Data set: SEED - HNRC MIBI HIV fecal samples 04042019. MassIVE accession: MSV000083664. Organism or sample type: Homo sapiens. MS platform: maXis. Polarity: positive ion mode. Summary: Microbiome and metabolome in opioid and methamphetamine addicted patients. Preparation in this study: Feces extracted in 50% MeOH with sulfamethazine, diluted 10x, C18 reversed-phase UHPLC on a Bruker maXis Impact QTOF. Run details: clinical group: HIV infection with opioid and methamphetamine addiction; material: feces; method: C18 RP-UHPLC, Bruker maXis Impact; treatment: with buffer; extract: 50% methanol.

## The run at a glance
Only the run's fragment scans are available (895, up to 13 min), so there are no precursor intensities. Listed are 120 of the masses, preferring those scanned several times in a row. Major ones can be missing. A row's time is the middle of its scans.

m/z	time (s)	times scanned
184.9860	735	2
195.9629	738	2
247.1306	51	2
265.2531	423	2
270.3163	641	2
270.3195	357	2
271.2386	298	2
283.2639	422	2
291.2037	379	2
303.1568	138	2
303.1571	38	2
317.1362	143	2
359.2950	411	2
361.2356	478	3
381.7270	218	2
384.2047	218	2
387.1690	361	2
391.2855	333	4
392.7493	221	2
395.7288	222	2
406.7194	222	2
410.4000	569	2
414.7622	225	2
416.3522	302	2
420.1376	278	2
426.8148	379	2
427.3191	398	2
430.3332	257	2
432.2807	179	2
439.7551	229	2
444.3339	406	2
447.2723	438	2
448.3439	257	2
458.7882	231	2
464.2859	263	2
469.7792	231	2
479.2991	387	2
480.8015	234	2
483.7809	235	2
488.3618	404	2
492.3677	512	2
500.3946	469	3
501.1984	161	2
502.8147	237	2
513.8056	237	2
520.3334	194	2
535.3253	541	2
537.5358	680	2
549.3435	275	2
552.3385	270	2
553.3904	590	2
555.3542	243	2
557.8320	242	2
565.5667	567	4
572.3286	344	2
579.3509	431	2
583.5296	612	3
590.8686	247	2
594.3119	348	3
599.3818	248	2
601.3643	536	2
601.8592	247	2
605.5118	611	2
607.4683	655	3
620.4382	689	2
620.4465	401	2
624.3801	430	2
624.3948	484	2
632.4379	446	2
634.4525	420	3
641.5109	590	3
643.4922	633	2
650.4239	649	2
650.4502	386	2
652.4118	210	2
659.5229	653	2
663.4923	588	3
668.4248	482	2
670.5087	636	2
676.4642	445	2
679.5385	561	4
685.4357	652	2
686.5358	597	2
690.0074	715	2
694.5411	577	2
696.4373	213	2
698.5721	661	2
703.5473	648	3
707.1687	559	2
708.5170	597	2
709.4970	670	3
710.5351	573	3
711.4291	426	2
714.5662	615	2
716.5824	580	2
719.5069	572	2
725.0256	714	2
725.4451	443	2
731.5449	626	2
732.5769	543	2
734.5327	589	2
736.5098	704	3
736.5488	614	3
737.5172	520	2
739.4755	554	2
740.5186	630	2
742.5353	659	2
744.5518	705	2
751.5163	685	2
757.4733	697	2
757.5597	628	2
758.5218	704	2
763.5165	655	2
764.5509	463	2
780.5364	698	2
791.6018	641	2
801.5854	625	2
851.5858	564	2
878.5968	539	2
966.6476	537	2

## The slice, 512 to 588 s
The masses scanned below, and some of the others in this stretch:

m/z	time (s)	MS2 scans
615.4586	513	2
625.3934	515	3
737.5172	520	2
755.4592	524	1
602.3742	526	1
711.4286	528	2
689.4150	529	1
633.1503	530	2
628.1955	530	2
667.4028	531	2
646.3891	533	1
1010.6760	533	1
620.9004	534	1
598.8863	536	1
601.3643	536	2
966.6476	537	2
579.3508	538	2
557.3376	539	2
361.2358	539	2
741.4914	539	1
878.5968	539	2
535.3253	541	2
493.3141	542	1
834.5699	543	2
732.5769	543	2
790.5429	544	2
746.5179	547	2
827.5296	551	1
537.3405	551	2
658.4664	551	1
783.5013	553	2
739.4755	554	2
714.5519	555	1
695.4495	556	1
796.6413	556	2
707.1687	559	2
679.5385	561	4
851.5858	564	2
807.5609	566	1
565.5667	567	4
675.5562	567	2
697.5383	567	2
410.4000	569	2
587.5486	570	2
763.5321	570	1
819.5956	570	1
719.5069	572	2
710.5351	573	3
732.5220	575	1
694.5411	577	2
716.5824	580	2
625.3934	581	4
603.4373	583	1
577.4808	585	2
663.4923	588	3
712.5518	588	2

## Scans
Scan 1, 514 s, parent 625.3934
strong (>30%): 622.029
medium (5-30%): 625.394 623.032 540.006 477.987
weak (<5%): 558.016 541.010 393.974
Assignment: Best ion formula, uncertain: C34H57O10+. The call may need more than this one scan. Much of the strong signal is not assigned to this ion.

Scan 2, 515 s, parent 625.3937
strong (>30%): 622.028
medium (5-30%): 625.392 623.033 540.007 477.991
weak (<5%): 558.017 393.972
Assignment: Best ion formula, uncertain: C34H57O10+. The call may need more than this one scan. Much of the strong signal is not assigned to this ion.

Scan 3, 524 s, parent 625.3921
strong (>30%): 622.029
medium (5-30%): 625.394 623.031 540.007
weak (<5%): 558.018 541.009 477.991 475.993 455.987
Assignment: Best ion formula, uncertain: C32H58NaO10+. Another ion of the same compound would help confirm this. Much of the strong signal is not assigned to this ion.

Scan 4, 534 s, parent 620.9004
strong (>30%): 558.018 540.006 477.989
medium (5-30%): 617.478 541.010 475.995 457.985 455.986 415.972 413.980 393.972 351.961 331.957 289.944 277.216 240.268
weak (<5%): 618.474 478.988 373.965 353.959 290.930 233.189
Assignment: Likely inorganic or metal-containing ion. Estimated probability 0.80.

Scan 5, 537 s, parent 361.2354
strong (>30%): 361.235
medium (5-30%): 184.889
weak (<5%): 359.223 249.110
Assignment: Best ion formula, uncertain: C20H34NaO4+.

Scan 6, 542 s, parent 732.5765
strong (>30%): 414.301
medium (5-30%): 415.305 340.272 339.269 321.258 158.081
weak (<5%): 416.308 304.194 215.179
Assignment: C44H78NO7+; most likely C44H77NO7 as [M+H]+. No structure assigned. Estimated probability 0.87.
Candidates for C44H77NO7 [M+H]+, with the chance of each: CCCCCCC(O)CCCCCCCCCCC(=O)OC1CCC2(C)C(CCC3C2CC(O)C2(C)C(C(C)CCC(=O)NCC(=O)O)CCC32)C1 (in silico): 16% | none of these: 84%
Peak formulas, by exact mass: 414.301: C26H40NO3+ | 339.269: C24H35O+ | 321.258: C24H33+ | 215.179: C16H23+ | 158.081: C7H12NO3+

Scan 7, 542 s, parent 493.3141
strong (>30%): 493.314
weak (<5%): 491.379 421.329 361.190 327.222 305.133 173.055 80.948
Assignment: Best ion formula, uncertain: C26H46NaO7+. Another ion of the same compound would help confirm this.

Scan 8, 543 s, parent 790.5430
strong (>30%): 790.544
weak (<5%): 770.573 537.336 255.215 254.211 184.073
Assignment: Best ion formula, uncertain: C45H77NO8P+. This scan alone may not settle the call. Estimated probability 0.63.
Peak formulas, by exact mass: 790.544: C45H77NO8P+ precursor | 537.336: C30H50O6P+ | 254.211: C15H28NO2+ | 184.073: C5H15NO4P+

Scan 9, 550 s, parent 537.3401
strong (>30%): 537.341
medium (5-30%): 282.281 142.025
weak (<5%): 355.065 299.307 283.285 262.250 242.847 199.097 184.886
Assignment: Best ion formula, uncertain: C28H50NaO8+. Another ion of the same compound would help confirm this.

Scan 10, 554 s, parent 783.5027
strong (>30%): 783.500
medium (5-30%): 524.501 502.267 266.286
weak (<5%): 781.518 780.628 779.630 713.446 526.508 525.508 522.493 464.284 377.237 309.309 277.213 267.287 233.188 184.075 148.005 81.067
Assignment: Best ion formula, uncertain: C44H72NaO10+. This scan alone may not settle the call.

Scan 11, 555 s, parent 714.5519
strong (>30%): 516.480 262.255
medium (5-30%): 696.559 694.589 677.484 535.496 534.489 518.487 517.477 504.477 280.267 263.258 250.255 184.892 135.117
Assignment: Losses from the precursor: C6H12O6 to 534.489. By mass alone: 135.117 C10H15+. No formula scored well. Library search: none.

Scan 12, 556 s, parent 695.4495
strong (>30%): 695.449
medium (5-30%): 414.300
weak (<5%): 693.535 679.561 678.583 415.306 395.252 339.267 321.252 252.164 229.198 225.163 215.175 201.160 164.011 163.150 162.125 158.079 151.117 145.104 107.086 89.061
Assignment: Best ion formula, uncertain: C40H64NaO8+. This scan alone may not settle the call.

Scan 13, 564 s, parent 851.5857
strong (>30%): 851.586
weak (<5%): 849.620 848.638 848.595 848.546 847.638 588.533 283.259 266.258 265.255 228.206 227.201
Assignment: Ion formula C46H84NaO12+; adduct and structure open. Another ion of the same compound would help confirm this.

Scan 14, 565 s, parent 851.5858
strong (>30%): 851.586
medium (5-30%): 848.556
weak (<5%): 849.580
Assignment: Ion formula C46H84NaO12+; adduct and structure open. Another ion of the same compound would help confirm this.

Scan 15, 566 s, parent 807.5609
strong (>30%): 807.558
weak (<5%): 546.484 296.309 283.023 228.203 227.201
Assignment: Tentatively CCCCCCCCCCCC(=O)OCCOCCOCCOCCOCCOCCOCCOCCOCCOc1ccc(CCCCCCCC)cc1 or a related isomer (C44H80O11, [M+Na]+). Another ion of the same compound would help confirm this. Estimated probability 0.66.
Peak formulas, by exact mass: 807.558: C44H80NaO11+ precursor | 227.201: C14H27O2+

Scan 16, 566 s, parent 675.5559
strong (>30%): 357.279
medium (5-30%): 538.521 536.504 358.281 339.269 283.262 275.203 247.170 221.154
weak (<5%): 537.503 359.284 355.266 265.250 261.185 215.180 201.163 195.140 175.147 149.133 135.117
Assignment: C42H75O6+; most likely C42H74O6 as [M+H]+. No structure assigned. Estimated probability 0.83. Class: Steroids and steroid derivatives. This scan alone may not settle the call.
Candidates for C42H74O6 [M+H]+, with the chance of each: CCCCCCC(O)CCCCCCCCCCC(=O)OC1CCC2(C)C(CCC3C2CC(O)C2(C)C(C(C)CCC(=O)O)CCC32)C1 (in silico): 7% | CCCCCCC(O)CCCCCCCCCCC(=O)OC1CCC2(C)C(C1)CC(O)C1C2CCC2(C)C(C(C)CCC(=O)O)CCC12 (in silico): 5% | none of these: 88%
Peak formulas, by exact mass: 357.279: C24H37O2+ | 339.269: C24H35O+ | 247.170: C16H23O2+ | 221.154: C14H21O2+

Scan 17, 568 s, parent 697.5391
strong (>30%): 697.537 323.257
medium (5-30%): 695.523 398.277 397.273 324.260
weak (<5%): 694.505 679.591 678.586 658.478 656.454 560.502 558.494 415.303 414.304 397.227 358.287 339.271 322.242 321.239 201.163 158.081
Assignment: Comes out with scan 16, and together they fit one molecule, C42H74O6, as [M+H]+ there and [M+Na]+ here. The ion is then C42H74NaO6+.
Candidates for C42H74O6 [M+Na]+, with the chance of each: CCCCCCC(O)CCCCCCCCCCC(=O)OC1CCC2(C)C(CCC3C2CC(O)C2(C)C(C(C)CCC(=O)O)CCC32)C1 (in silico): 10% | CCCCCCC(O)CCCCCCCCCCC(=O)OC1CCC2(C)C(C1)CC(O)C1C2CCC2(C)C(C(C)CCC(=O)O)CCC12 (in silico): 3% | none of these: 87%
Peak formulas, by exact mass: 697.537: C42H74NaO6+ precursor | 415.303: C21H44NaO6+ | 397.273: C24H38NaO3+ | 323.257: C18H36NaO3+ | 201.163: C15H21+

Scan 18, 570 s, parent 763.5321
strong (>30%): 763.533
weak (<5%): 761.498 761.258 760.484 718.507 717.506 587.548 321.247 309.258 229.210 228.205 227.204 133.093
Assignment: Best ion formula, uncertain: C42H76NaO10+. Another ion of the same compound would help confirm this.

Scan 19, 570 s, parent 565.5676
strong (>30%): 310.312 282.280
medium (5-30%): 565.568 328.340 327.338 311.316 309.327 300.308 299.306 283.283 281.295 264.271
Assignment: Likely N-[2-(hexadecanoylamino)ethyl]octadecanamide, CCCCCCCCCCCCCCCCCC(=O)NCCNC(=O)CCCCCCCCCCCCCCC or a close isomer (C36H72N2O2, [M+H]+). Estimated probability 0.73.
Peak formulas, by exact mass: 565.568: C36H73N2O2+ precursor | 327.338: C20H43N2O+ | 310.312: C20H40NO+ | 309.327: C20H41N2+ | 299.306: C18H39N2O+ | 282.280: C18H36NO+ | 281.295: C18H37N2+

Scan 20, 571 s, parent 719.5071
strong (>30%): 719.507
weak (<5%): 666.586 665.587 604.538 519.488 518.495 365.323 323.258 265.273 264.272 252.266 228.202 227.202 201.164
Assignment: Ion formula C40H72NaO9+; adduct and structure open. Another ion of the same compound would help confirm this.

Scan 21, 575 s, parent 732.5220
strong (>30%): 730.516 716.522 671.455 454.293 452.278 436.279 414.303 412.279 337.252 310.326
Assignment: C44H71NNaO6+; most likely C44H71NO6 as [M+Na]+. No structure assigned. Another ion of the same compound would help confirm this. Estimated probability 0.79.
Peak formulas, by exact mass: 454.293: C26H41NNaO4+ | 452.278: C26H39NNaO4+ | 337.252: C22H34NaO+

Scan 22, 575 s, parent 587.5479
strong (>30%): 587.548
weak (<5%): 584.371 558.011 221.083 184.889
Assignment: Comes out with scan 19, and the two masses fit one molecule, C36H72N2O2, as [M+H]+ there and [M+Na]+ here. The ion is then C36H72N2NaO2+.

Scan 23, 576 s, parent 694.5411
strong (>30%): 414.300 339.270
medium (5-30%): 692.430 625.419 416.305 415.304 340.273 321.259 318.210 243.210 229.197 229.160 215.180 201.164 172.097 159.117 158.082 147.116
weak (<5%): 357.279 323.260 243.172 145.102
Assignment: Tentatively CCCCCC=CCC=CCCCCCCCC(=O)OC1CCC2(C)C(CCC3C2CC(O)C2(C)C(C(C)CCC(=O)NCC(=O)O)CCC32)C1 or a related isomer (C44H73NO6, [M+H-H2O]+). Estimated probability 0.57.
Peak formulas, by exact mass: 414.300: C26H40NO3+ | 357.279: C24H37O2+ | 339.270: C24H35O+ | 321.259: C24H33+ | 229.160: C16H21O+ | 215.180: C16H23+ | 201.164: C15H21+ | 172.097: C8H14NO3+ | 159.117: C12H15+ | 158.082: C7H12NO3+

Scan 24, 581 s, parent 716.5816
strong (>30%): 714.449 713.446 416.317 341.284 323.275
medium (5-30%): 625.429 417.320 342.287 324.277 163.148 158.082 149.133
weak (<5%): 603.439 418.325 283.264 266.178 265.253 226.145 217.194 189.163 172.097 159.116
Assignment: Best ion formula, uncertain: C44H78NO6+. Estimated probability 0.64.
Candidates for C44H77NO6 [M+H]+, with the chance of each: CCCCCCC(O)CCCCCCCCCCC(=O)OC1CCC2(C)C(CCC3C2CCC2(C)C(C(C)CCC(=O)NCC(=O)O)CCC32)C1 (in silico): 18% | none of these: 82%
Peak formulas, by exact mass: 416.317: C26H42NO3+ | 341.284: C24H37O+ | 323.275: C24H35+ | 265.253: C18H33O+ | 226.145: C12H20NO3+ | 163.148: C12H19+ | 159.116: C12H15+ | 158.082: C7H12NO3+ | 149.133: C11H17+

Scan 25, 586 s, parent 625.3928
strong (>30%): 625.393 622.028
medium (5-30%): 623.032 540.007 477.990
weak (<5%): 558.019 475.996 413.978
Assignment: Best ion formula, uncertain: C32H58NaO10+. Another ion of the same compound would help confirm this. Much of the strong signal is not assigned to this ion.

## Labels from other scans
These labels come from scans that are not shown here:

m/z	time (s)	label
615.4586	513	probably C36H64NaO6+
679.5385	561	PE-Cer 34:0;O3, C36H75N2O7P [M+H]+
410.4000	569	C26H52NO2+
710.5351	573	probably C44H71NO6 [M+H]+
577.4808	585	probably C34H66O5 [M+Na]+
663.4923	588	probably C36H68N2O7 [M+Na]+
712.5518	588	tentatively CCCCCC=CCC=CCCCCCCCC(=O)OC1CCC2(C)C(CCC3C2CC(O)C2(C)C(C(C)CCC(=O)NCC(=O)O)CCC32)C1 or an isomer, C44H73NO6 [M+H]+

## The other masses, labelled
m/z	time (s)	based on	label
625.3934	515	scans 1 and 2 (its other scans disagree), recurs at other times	tentatively C34H57O10+ (the spectrum may be mixed) (perhaps background, or a peak's tail)
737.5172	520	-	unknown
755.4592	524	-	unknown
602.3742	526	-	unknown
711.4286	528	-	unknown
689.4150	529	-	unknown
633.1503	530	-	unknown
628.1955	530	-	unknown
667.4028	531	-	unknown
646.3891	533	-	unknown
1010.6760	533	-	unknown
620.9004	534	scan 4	probably an inorganic or metal-containing ion
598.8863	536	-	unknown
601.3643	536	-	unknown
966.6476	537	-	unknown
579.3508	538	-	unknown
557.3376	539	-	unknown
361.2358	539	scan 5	tentatively C20H34NaO4+
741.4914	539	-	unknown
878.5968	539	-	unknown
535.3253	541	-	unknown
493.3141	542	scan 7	tentatively C26H46NaO7+
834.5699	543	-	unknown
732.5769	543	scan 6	probably C44H77NO7 [M+H]+
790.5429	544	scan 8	tentatively C45H77NO8P+
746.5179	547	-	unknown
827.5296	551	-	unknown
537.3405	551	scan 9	tentatively C28H50NaO8+
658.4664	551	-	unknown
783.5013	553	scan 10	tentatively C44H72NaO10+
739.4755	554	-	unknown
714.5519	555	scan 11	unknown
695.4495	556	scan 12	tentatively C40H64NaO8+
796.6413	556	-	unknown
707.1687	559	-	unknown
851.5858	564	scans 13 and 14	probably C46H84NaO12+
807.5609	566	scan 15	tentatively CCCCCCCCCCCC(=O)OCCOCCOCCOCCOCCOCCOCCOCCOCCOc1ccc(CCCCCCCC)cc1 or an isomer, C44H80O11 [M+Na]+, usually a lab contaminant
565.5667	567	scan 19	likely N-[2-(hexadecanoylamino)ethyl]octadecanamide or an isomer, C36H72N2O2 [M+H]+, usually a lab contaminant
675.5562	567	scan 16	probably C42H74O6 [M+H]+
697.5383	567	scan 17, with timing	probably [M+Na]+ of the molecule that gives 675.5562 (C42H74O6)
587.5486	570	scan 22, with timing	probably [M+Na]+ of the molecule that gives 565.5667 (likely N-[2-(hexadecanoylamino)ethyl]octadecanamide or an isomer), usually a lab contaminant
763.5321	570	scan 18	tentatively C42H76NaO10+
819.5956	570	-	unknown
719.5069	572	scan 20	probably C40H72NaO9+
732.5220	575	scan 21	probably C44H71NO6 [M+Na]+
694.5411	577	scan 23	tentatively CCCCCC=CCC=CCCCCCCCC(=O)OC1CCC2(C)C(CCC3C2CC(O)C2(C)C(C(C)CCC(=O)NCC(=O)O)CCC32)C1 or an isomer, C44H73NO6 [M+H-H2O]+
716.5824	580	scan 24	tentatively C44H78NO6+
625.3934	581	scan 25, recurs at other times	tentatively C32H58NaO10+ (the spectrum may be mixed) (perhaps background, or a peak's tail)
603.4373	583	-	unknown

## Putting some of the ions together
- At 567 s, 2 masses probably come from one molecule, likely N-[2-(hexadecanoylamino)ethyl]octadecanamide or an isomer (C36H72N2O2), usually a lab contaminant: 565.5667 [M+H]+ and 587.5486 [M+Na]+.
- At 567 s, 2 masses probably come from one molecule, C42H74O6: 675.5562 [M+H]+ and 697.5383 [M+Na]+.